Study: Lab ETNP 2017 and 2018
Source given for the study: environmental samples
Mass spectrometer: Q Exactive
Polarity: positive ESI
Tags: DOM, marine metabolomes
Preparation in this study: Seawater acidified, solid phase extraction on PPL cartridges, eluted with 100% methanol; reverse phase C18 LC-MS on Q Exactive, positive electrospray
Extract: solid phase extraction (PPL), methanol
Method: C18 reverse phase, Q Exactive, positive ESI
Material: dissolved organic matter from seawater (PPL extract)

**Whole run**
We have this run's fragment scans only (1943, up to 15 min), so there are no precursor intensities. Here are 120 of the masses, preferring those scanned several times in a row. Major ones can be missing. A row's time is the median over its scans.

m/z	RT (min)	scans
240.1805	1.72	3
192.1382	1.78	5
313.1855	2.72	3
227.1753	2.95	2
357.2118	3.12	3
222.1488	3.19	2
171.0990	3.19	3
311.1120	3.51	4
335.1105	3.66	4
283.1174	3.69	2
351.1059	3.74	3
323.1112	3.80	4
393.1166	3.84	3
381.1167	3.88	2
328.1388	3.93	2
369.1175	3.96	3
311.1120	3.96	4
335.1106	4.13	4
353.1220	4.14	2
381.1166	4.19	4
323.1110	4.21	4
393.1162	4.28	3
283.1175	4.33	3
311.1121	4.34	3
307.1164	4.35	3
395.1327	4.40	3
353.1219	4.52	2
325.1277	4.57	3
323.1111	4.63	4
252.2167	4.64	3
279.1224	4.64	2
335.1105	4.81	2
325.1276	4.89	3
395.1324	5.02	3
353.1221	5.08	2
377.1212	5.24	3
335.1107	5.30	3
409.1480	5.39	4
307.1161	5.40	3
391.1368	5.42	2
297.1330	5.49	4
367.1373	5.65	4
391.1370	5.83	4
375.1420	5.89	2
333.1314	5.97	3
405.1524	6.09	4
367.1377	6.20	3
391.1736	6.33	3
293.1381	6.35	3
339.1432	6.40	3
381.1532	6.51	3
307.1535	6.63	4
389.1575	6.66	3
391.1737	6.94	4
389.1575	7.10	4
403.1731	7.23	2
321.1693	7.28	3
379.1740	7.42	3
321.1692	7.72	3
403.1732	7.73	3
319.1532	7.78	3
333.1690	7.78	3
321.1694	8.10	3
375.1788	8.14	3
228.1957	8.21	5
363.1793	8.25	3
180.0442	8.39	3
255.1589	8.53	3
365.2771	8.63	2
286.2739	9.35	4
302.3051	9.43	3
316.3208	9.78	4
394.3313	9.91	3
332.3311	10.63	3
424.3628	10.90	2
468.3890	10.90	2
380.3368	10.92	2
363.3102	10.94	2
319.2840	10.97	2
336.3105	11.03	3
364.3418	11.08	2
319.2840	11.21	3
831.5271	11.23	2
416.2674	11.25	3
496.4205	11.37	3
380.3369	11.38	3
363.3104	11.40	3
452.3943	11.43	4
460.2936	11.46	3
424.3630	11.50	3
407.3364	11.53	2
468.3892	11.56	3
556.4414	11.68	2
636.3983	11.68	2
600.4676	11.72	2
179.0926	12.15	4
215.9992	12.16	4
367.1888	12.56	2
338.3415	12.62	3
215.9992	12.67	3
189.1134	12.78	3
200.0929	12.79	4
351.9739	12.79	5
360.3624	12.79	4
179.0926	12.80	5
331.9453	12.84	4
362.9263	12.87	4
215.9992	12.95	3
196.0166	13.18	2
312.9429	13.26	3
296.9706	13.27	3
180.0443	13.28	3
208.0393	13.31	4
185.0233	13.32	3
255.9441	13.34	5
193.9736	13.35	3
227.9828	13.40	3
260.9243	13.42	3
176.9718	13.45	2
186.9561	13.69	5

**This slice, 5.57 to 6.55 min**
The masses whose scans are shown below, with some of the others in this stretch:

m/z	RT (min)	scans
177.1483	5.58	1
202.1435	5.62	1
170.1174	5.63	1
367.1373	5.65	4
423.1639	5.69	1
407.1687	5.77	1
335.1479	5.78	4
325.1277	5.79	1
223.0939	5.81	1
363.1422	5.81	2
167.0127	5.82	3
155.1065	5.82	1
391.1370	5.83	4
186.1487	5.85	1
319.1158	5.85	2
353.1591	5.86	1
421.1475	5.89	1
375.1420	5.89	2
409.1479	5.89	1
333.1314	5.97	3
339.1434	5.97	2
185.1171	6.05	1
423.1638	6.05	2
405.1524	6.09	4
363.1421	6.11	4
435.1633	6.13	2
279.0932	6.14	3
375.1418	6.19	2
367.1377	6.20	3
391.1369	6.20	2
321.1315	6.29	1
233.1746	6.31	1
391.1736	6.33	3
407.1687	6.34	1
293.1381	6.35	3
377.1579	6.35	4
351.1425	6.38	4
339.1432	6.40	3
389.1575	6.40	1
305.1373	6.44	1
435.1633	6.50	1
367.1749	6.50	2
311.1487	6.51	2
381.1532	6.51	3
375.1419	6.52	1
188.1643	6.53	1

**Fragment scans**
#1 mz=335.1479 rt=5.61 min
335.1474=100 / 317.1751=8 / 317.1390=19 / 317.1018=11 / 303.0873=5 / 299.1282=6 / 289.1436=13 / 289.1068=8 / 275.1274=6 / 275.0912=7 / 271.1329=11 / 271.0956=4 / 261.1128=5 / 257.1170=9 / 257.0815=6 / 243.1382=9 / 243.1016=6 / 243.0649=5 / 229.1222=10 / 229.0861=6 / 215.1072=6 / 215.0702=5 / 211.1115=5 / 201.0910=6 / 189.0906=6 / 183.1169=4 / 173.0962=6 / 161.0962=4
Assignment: Ion C18H23O6+, likely [M+H]+ of C18H22O6; structure open.
Peak assignments:
161.0962 = C11H13O+ (C7H10O5 lost)
173.0962 = C12H13O+ (C6H10O5 lost)
183.1169 = C14H15+ (C4H8O6 lost)
189.0906 = C12H13O2+ (C6H10O4 lost)
201.0910 = C13H13O2+ (C5H10O4 lost)
211.1115 = C15H15O+ (C3H8O5 lost)
215.0702 = C13H11O3+ (C5H12O3 lost)
215.1072 = C14H15O2+ (C4H8O4 lost)
229.0861 = C14H13O3+ (C4H10O3 lost)
229.1222 = C15H17O2+ (C3H6O4 lost)
243.1016 = C15H15O3+ (C3H8O3 lost)
243.1382 = C16H19O2+ (C2H4O4 lost)
257.0815 = C15H13O4+
257.1170 = C16H17O3+ (C2H6O3 lost)
261.1128 = C15H17O4+ (C3H6O2 lost)
271.0956 = C16H15O4+
271.1329 = C17H19O3+ (CH2O2 + H2O lost)
275.0912 = C15H15O5+ (C3H8O lost)
275.1274 = C16H19O4+ (C2H4O2 lost)
289.1068 = C16H17O5+ (C2H6O lost)
289.1436 = C17H21O4+ (CH2O2 lost)
299.1282 = C18H19O4+ (2 H2O lost)
317.1390 = C18H21O5+ (H2O lost)
335.1474 = C18H23O6+ precursor

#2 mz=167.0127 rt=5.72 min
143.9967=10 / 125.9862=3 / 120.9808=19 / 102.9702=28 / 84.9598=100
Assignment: Reads as inorganic or metal-containing ion.

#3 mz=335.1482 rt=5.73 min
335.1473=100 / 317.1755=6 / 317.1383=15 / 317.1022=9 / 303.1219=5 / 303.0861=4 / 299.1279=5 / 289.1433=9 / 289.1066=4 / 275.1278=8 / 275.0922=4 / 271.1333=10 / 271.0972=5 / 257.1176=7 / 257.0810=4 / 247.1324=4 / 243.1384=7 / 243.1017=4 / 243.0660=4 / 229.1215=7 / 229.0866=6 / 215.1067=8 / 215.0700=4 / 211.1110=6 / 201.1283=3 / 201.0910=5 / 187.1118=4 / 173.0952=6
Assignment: Ion C18H23O6+, likely [M+H]+ of C18H22O6; structure open.
Peak assignments:
173.0952 = C12H13O+ (C6H10O5 lost)
187.1118 = C13H15O+ (C5H8O5 lost)
201.0910 = C13H13O2+ (C5H10O4 lost)
211.1110 = C15H15O+ (C3H8O5 lost)
215.0700 = C13H11O3+ (C5H12O3 lost)
215.1067 = C14H15O2+ (C4H8O4 lost)
229.0866 = C14H13O3+ (C4H10O3 lost)
229.1215 = C15H17O2+ (C3H6O4 lost)
243.1017 = C15H15O3+ (C3H8O3 lost)
243.1384 = C16H19O2+ (C2H4O4 lost)
247.1324 = C15H19O3+ (C3H4O3 lost)
257.0810 = C15H13O4+
257.1176 = C16H17O3+ (C2H6O3 lost)
271.0972 = C16H15O4+
271.1333 = C17H19O3+ (CH2O2 + H2O lost)
275.0922 = C15H15O5+ (C3H8O lost)
275.1278 = C16H19O4+ (C2H4O2 lost)
289.1066 = C16H17O5+ (C2H6O lost)
289.1433 = C17H21O4+ (CH2O2 lost)
299.1279 = C18H19O4+ (2 H2O lost)
303.1219 = C17H19O5+ (CH4O lost)
317.1383 = C18H21O5+ (H2O lost)
335.1473 = C18H23O6+ precursor

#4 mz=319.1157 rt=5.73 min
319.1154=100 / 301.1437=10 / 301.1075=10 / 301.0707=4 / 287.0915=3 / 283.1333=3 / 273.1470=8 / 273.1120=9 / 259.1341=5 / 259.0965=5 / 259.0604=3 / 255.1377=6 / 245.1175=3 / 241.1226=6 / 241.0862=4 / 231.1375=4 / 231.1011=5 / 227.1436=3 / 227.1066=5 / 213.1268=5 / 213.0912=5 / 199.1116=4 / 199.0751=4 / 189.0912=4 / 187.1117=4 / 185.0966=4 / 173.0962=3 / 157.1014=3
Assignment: Ion formula probably C15H20NaO6+. Another ion of the same compound would help confirm this.

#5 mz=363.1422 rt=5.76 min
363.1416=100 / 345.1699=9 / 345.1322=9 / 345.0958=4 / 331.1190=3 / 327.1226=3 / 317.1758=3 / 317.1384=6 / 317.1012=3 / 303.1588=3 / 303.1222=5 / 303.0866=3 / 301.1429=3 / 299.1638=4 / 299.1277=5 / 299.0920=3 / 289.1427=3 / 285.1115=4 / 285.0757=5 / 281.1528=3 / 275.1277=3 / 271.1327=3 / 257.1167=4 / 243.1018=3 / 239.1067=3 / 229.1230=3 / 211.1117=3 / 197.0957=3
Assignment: Neutral losses: H2O to 345.1322, C2H6O to 317.1012, C2H4O2 to 303.1222, C2H2O3 to 289.1427.

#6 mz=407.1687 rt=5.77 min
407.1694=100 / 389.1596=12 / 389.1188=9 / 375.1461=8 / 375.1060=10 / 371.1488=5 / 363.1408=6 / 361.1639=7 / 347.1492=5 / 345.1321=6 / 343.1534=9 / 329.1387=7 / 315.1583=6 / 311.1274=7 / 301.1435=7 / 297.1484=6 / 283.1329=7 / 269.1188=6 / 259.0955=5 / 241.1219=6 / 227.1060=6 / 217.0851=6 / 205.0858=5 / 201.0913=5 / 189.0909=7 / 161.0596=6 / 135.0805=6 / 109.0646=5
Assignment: Ion C21H27O8+, likely [M+H]+ of C21H26O8; structure open. This scan alone may not settle the call.
Peak assignments:
109.0646 = C7H9O+
135.0805 = C9H11O+
161.0596 = C10H9O2+
189.0909 = C12H13O2+
201.0913 = C13H13O2+
205.0858 = C12H13O3+
217.0851 = C13H13O3+ (C8H14O5 lost)
227.1060 = C15H15O2+ (C6H12O6 lost)
241.1219 = C16H17O2+ (C5H10O6 lost)
259.0955 = C15H15O4+ (C6H12O4 lost)
283.1329 = C18H19O3+ (C3H8O5 lost)
297.1484 = C19H21O3+ (C2H6O5 lost)
301.1435 = C18H21O4+ (C3H6O4 lost)
311.1274 = C19H19O4+
315.1583 = C19H23O4+ (C2H4O4 lost)
329.1387 = C19H21O5+ (C2H6O3 lost)
343.1534 = C20H23O5+ (CH2O2 + H2O lost)
345.1321 = C19H21O6+ (C2H6O2 lost)
347.1492 = C19H23O6+ (C2H4O2 lost)
361.1639 = C20H25O6+ (CH2O2 lost)
371.1488 = C21H23O6+ (2 H2O lost)
389.1596 = C21H25O7+ (H2O lost)
407.1694 = C21H27O8+ precursor
Ranked candidates for C21H26O8 [M+H]+:
Ailantinol A, COC(=O)C(C)C1CC(=O)OC2CC3C(C)=CC(=O)C(O)C3(C)C3C(=O)OCC213, p=0.16
C=C1C(O)C2(O)OCC34C(CC5C(C)=CC(=O)C(O)C5(C)C23)OC(=O)C(OC)C14, p=0.03
other, p=0.81

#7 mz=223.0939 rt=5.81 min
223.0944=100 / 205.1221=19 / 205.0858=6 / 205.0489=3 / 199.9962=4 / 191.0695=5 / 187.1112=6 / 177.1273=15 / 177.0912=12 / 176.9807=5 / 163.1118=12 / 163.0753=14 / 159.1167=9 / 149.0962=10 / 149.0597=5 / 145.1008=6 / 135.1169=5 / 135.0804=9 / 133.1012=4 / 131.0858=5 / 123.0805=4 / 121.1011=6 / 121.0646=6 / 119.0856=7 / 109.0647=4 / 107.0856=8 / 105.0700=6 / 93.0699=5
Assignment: Ion formula probably C10H16NaO4+.
Peak assignments:
93.0699 = C7H9+ (C3H7NaO4 lost)
105.0700 = C8H9+
107.0856 = C8H11+ (C2H5NaO4 lost)
109.0647 = C7H9O+ (C3H7NaO3 lost)
119.0856 = C9H11+
121.0646 = C8H9O+
121.1011 = C9H13+ (CH3NaO4 lost)
123.0805 = C8H11O+ (C2H5NaO3 lost)
131.0858 = C10H11+
135.0804 = C9H11O+
149.0597 = C9H9O2+
149.0962 = C10H13O+
163.0753 = C10H11O2+
223.0944 = C10H16NaO4+ precursor

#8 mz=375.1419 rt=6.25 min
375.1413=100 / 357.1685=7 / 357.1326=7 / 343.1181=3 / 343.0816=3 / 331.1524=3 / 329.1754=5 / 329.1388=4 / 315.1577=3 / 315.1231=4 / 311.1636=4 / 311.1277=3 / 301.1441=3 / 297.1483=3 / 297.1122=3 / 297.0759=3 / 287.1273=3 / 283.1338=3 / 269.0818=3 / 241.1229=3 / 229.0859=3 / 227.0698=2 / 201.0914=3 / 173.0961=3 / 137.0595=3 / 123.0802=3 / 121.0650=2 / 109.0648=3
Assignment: Ion formula probably C18H24NaO7+. Another ion of the same compound would help confirm this.

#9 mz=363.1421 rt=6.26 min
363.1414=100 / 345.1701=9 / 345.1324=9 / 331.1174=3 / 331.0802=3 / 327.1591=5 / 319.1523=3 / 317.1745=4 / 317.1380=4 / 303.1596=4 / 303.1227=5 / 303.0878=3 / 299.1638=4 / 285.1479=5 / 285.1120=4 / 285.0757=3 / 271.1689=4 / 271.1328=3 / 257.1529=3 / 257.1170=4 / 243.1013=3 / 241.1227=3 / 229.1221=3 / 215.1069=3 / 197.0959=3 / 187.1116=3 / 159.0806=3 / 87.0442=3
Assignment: Neutral losses: H2O to 345.1324, CO2 to 319.1523, CH2O2 to 317.1380. Low-mass fragments fit 87.0442 C4H7O2+.

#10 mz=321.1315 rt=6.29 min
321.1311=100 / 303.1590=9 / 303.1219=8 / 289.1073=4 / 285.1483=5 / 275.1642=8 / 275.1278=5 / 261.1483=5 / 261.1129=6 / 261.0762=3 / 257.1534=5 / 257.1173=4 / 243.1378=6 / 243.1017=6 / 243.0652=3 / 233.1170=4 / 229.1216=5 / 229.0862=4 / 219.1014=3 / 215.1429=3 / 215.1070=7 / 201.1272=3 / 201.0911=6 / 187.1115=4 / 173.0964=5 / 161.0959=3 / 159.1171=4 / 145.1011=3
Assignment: Neutral losses: H2O to 303.1219. Low-mass fragments fit 159.1171 C12H15+, 145.1011 C11H13+.

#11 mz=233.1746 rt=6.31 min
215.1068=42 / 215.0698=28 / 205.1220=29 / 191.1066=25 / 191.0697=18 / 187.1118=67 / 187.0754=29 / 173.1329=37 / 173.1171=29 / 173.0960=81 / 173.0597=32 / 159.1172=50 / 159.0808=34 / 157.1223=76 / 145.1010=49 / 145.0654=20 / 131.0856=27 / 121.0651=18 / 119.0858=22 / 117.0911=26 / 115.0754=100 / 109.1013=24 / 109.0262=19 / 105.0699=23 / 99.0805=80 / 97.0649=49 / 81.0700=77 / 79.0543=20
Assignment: The ion is C12H25O4+.
Peak assignments:
79.0543 = C6H7+
81.0700 = C6H9+
97.0649 = C6H9O+
99.0805 = C6H11O+ (C6H14O3 lost)
105.0699 = C8H9+
109.1013 = C8H13+
115.0754 = C6H11O2+ (C6H14O2 lost)
117.0911 = C6H13O2+ (C6H12O2 lost)
119.0858 = C9H11+
121.0651 = C8H9O+
131.0856 = C10H11+
145.1010 = C11H13+
157.1223 = C9H17O2+ (C3H8O2 lost)
173.1171 = C9H17O3+ (C3H8O lost)

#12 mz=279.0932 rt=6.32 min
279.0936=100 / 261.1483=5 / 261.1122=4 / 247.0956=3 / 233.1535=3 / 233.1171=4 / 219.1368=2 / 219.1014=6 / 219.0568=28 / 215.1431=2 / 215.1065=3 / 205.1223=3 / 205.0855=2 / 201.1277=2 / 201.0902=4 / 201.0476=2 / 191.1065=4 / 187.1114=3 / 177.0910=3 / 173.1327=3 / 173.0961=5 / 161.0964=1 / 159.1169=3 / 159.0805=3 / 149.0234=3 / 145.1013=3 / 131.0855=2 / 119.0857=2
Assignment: The ion is C18H16OP+. This scan alone may not settle the call.

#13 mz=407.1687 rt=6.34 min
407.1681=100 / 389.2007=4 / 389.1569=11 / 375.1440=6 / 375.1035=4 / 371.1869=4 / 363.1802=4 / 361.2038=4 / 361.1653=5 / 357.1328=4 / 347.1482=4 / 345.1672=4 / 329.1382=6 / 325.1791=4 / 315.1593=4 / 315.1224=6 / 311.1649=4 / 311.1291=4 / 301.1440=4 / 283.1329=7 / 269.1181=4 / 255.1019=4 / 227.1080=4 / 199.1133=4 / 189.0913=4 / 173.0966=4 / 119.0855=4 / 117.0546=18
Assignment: Ion C21H27O8+, likely [M+H]+ of C21H26O8; structure open. This scan alone may not settle the call.
Peak assignments:
117.0546 = C5H9O3+
119.0855 = C9H11+
173.0966 = C12H13O+
189.0913 = C12H13O2+
255.1019 = C16H15O3+ (C5H12O5 lost)
269.1181 = C17H17O3+ (C4H10O5 lost)
283.1329 = C18H19O3+ (C3H8O5 lost)
301.1440 = C18H21O4+ (C3H6O4 lost)
311.1649 = C20H23O3+ (CH4O5 lost)
315.1224 = C18H19O5+ (C3H8O3 lost)
315.1593 = C19H23O4+ (C2H4O4 lost)
329.1382 = C19H21O5+ (C2H6O3 lost)
347.1482 = C19H23O6+ (C2H4O2 lost)
357.1328 = C20H21O6+
361.1653 = C20H25O6+ (CH2O2 lost)
363.1802 = C20H27O6+ (CO2 lost)
375.1440 = C20H23O7+ (CH4O lost)
407.1681 = C21H27O8+ precursor

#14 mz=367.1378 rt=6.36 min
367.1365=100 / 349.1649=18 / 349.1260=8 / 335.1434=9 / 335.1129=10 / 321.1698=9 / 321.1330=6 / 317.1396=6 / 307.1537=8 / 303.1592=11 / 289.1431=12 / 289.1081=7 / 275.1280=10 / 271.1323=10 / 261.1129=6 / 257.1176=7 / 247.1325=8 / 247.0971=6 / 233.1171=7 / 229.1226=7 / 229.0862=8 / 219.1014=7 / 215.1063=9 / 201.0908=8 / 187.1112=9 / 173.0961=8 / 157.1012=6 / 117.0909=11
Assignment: Ion formula probably C18H23O8+.
Peak assignments:
117.0909 = C6H13O2+
157.1012 = C12H13+
173.0961 = C12H13O+ (C6H10O7 lost)
187.1112 = C13H15O+ (C5H8O7 lost)
201.0908 = C13H13O2+ (C5H10O6 lost)
215.1063 = C14H15O2+ (C4H8O6 lost)
219.1014 = C13H15O3+ (C5H8O5 lost)
229.0862 = C14H13O3+ (C4H10O5 lost)
229.1226 = C15H17O2+ (C3H6O6 lost)
233.1171 = C14H17O3+ (C4H6O5 lost)
247.0971 = C14H15O4+ (C4H8O4 lost)
247.1325 = C15H19O3+ (C3H4O5 lost)
257.1176 = C16H17O3+ (C2H6O5 lost)
261.1129 = C15H17O4+ (C3H6O4 lost)
271.1323 = C17H19O3+ (CH4O5 lost)
275.1280 = C16H19O4+ (C2H4O4 lost)
289.1431 = C17H21O4+ (CH2O4 lost)
321.1330 = C17H21O6+ (CH2O2 lost)
335.1129 = C17H19O7+ (CH4O lost)
367.1365 = C18H23O8+ precursor

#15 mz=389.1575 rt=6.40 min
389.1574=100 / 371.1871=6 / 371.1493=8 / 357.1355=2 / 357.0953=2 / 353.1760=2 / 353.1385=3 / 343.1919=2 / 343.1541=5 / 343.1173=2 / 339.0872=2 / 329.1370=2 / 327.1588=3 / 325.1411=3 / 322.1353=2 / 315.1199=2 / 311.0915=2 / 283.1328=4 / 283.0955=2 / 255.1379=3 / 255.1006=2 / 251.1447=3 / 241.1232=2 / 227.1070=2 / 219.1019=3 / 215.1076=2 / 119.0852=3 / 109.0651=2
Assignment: Ion formula probably C19H26NaO7+. Another ion of the same compound would help confirm this.

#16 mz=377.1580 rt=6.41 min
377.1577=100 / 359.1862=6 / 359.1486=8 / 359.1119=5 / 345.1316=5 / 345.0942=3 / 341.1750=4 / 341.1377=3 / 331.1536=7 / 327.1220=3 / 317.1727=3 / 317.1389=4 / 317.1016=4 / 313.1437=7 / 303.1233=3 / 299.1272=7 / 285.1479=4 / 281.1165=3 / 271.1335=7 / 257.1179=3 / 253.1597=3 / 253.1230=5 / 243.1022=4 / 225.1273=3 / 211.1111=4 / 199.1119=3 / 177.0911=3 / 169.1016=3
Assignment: Ion C20H25O7+, likely [M+H]+ of C20H24O7; structure open.
Peak assignments:
169.1016 = C13H13+
177.0911 = C11H13O2+
199.1119 = C14H15O+ (C6H10O6 lost)
211.1111 = C15H15O+ (C5H10O6 lost)
225.1273 = C16H17O+ (C4H8O6 lost)
243.1022 = C15H15O3+ (C5H10O4 lost)
253.1230 = C17H17O2+ (C3H8O5 lost)
257.1179 = C16H17O3+ (C4H8O4 lost)
271.1335 = C17H19O3+ (C3H6O4 lost)
281.1165 = C18H17O3+
285.1479 = C18H21O3+ (C2H4O4 lost)
299.1272 = C18H19O4+ (C2H6O3 lost)
303.1233 = C17H19O5+ (C3H6O2 lost)
313.1437 = C19H21O4+ (CH2O2 + H2O lost)
317.1016 = C17H17O6+ (C3H8O lost)
317.1389 = C18H21O5+ (C2H4O2 lost)
327.1220 = C19H19O5+
331.1536 = C19H23O5+ (CH2O2 lost)
341.1377 = C20H21O5+ (2 H2O lost)
359.1486 = C20H23O6+ (H2O lost)
377.1577 = C20H25O7+ precursor

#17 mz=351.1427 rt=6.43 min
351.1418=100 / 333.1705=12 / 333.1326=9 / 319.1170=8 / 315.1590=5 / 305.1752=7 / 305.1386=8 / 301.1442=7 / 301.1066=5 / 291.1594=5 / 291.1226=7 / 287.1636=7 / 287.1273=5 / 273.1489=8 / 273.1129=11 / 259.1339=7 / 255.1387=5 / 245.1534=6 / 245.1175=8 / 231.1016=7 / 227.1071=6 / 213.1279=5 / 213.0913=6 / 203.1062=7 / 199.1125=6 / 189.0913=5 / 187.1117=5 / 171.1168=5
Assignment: Ion C18H23O7+, likely [M+H]+ of C18H22O7; structure open.
Peak assignments:
171.1168 = C13H15+ (C5H8O7 lost)
187.1117 = C13H15O+ (C5H8O6 lost)
189.0913 = C12H13O2+ (C6H10O5 lost)
199.1125 = C14H15O+ (C4H8O6 lost)
203.1062 = C13H15O2+ (C5H8O5 lost)
213.0913 = C14H13O2+ (C4H10O5 lost)
213.1279 = C15H17O+ (C3H6O6 lost)
227.1071 = C15H15O2+ (C3H8O5 lost)
231.1016 = C14H15O3+ (C4H8O4 lost)
245.1175 = C15H17O3+ (C3H6O4 lost)
245.1534 = C16H21O2+ (C2H2O5 lost)
255.1387 = C17H19O2+ (CH4O5 lost)
273.1129 = C16H17O4+ (C2H6O3 lost)
273.1489 = C17H21O3+ (CH2O4 lost)
287.1273 = C17H19O4+ (CH2O2 + H2O lost)
291.1226 = C16H19O5+ (C2H4O2 lost)
301.1066 = C17H17O5+
305.1386 = C17H21O5+ (CH2O2 lost)
319.1170 = C17H19O6+ (CH4O lost)
333.1326 = C18H21O6+ (H2O lost)
351.1418 = C18H23O7+ precursor

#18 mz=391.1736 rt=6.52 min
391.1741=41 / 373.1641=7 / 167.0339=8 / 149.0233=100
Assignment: Ion C21H27O7+, likely [M+H]+ of C21H26O7; structure open. This scan alone may not settle the call.
Peak assignments:
149.0233 = C8H5O3+
167.0339 = C8H7O4+
373.1641 = C21H25O6+ (H2O lost)
391.1741 = C21H27O7+ precursor
Ranked candidates for C21H26O7 [M+H]+:
Salvinorin B, COC(=O)C1CC(O)C(=O)C2C1(C)CCC1C(=O)OC(c3ccoc3)CC12C, p=0.15
other, p=0.85

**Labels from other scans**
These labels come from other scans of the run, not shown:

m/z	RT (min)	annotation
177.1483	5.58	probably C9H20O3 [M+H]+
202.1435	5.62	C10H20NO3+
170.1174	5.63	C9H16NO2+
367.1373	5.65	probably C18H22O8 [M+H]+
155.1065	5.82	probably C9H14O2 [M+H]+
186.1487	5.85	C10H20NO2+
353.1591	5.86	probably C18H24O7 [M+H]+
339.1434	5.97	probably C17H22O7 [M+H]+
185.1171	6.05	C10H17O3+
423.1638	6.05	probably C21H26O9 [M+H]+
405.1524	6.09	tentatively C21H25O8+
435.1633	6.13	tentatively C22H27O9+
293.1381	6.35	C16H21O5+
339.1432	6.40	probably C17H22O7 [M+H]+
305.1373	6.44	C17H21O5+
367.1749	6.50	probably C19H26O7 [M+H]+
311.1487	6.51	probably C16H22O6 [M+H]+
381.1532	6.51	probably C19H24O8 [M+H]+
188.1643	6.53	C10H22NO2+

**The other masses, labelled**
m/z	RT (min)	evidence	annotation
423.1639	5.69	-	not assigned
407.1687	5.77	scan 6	probably C21H26O8 [M+H]+
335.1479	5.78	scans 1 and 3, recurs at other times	probably C18H22O6 [M+H]+ (perhaps background, or a peak's tail)
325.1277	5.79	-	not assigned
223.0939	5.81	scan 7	tentatively C10H16NaO4+
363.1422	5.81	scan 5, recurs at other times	not assigned (perhaps background, or a peak's tail)
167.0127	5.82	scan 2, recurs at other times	probably an inorganic or metal-containing ion (perhaps background, or a peak's tail)
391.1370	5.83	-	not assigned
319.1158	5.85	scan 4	tentatively C15H20NaO6+
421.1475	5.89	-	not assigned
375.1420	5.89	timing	probably [M+Na]+ of the molecule that gives 353.1591 (C18H24O7)
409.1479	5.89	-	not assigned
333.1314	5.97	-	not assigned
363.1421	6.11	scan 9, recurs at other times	not assigned (perhaps background, or a peak's tail)
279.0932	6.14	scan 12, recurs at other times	probably C18H16OP+ (perhaps background, or a peak's tail)
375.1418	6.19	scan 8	tentatively C18H24NaO7+
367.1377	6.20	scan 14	tentatively C18H23O8+
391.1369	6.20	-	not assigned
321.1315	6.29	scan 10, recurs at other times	not assigned (perhaps background, or a peak's tail)
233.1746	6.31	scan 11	C12H25O4+
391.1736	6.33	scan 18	probably C21H26O7 [M+H]+
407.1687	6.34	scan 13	probably C21H26O8 [M+H]+
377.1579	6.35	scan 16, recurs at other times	probably C20H24O7 [M+H]+ (perhaps background, or a peak's tail)
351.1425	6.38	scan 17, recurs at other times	probably C18H22O7 [M+H]+ (perhaps background, or a peak's tail)
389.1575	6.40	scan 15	tentatively C19H26NaO7+
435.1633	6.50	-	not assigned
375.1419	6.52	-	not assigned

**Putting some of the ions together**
- At 5.86 min, 2 masses probably come from one molecule, C18H24O7: 353.1591 [M+H]+ and 375.1420 [M+Na]+.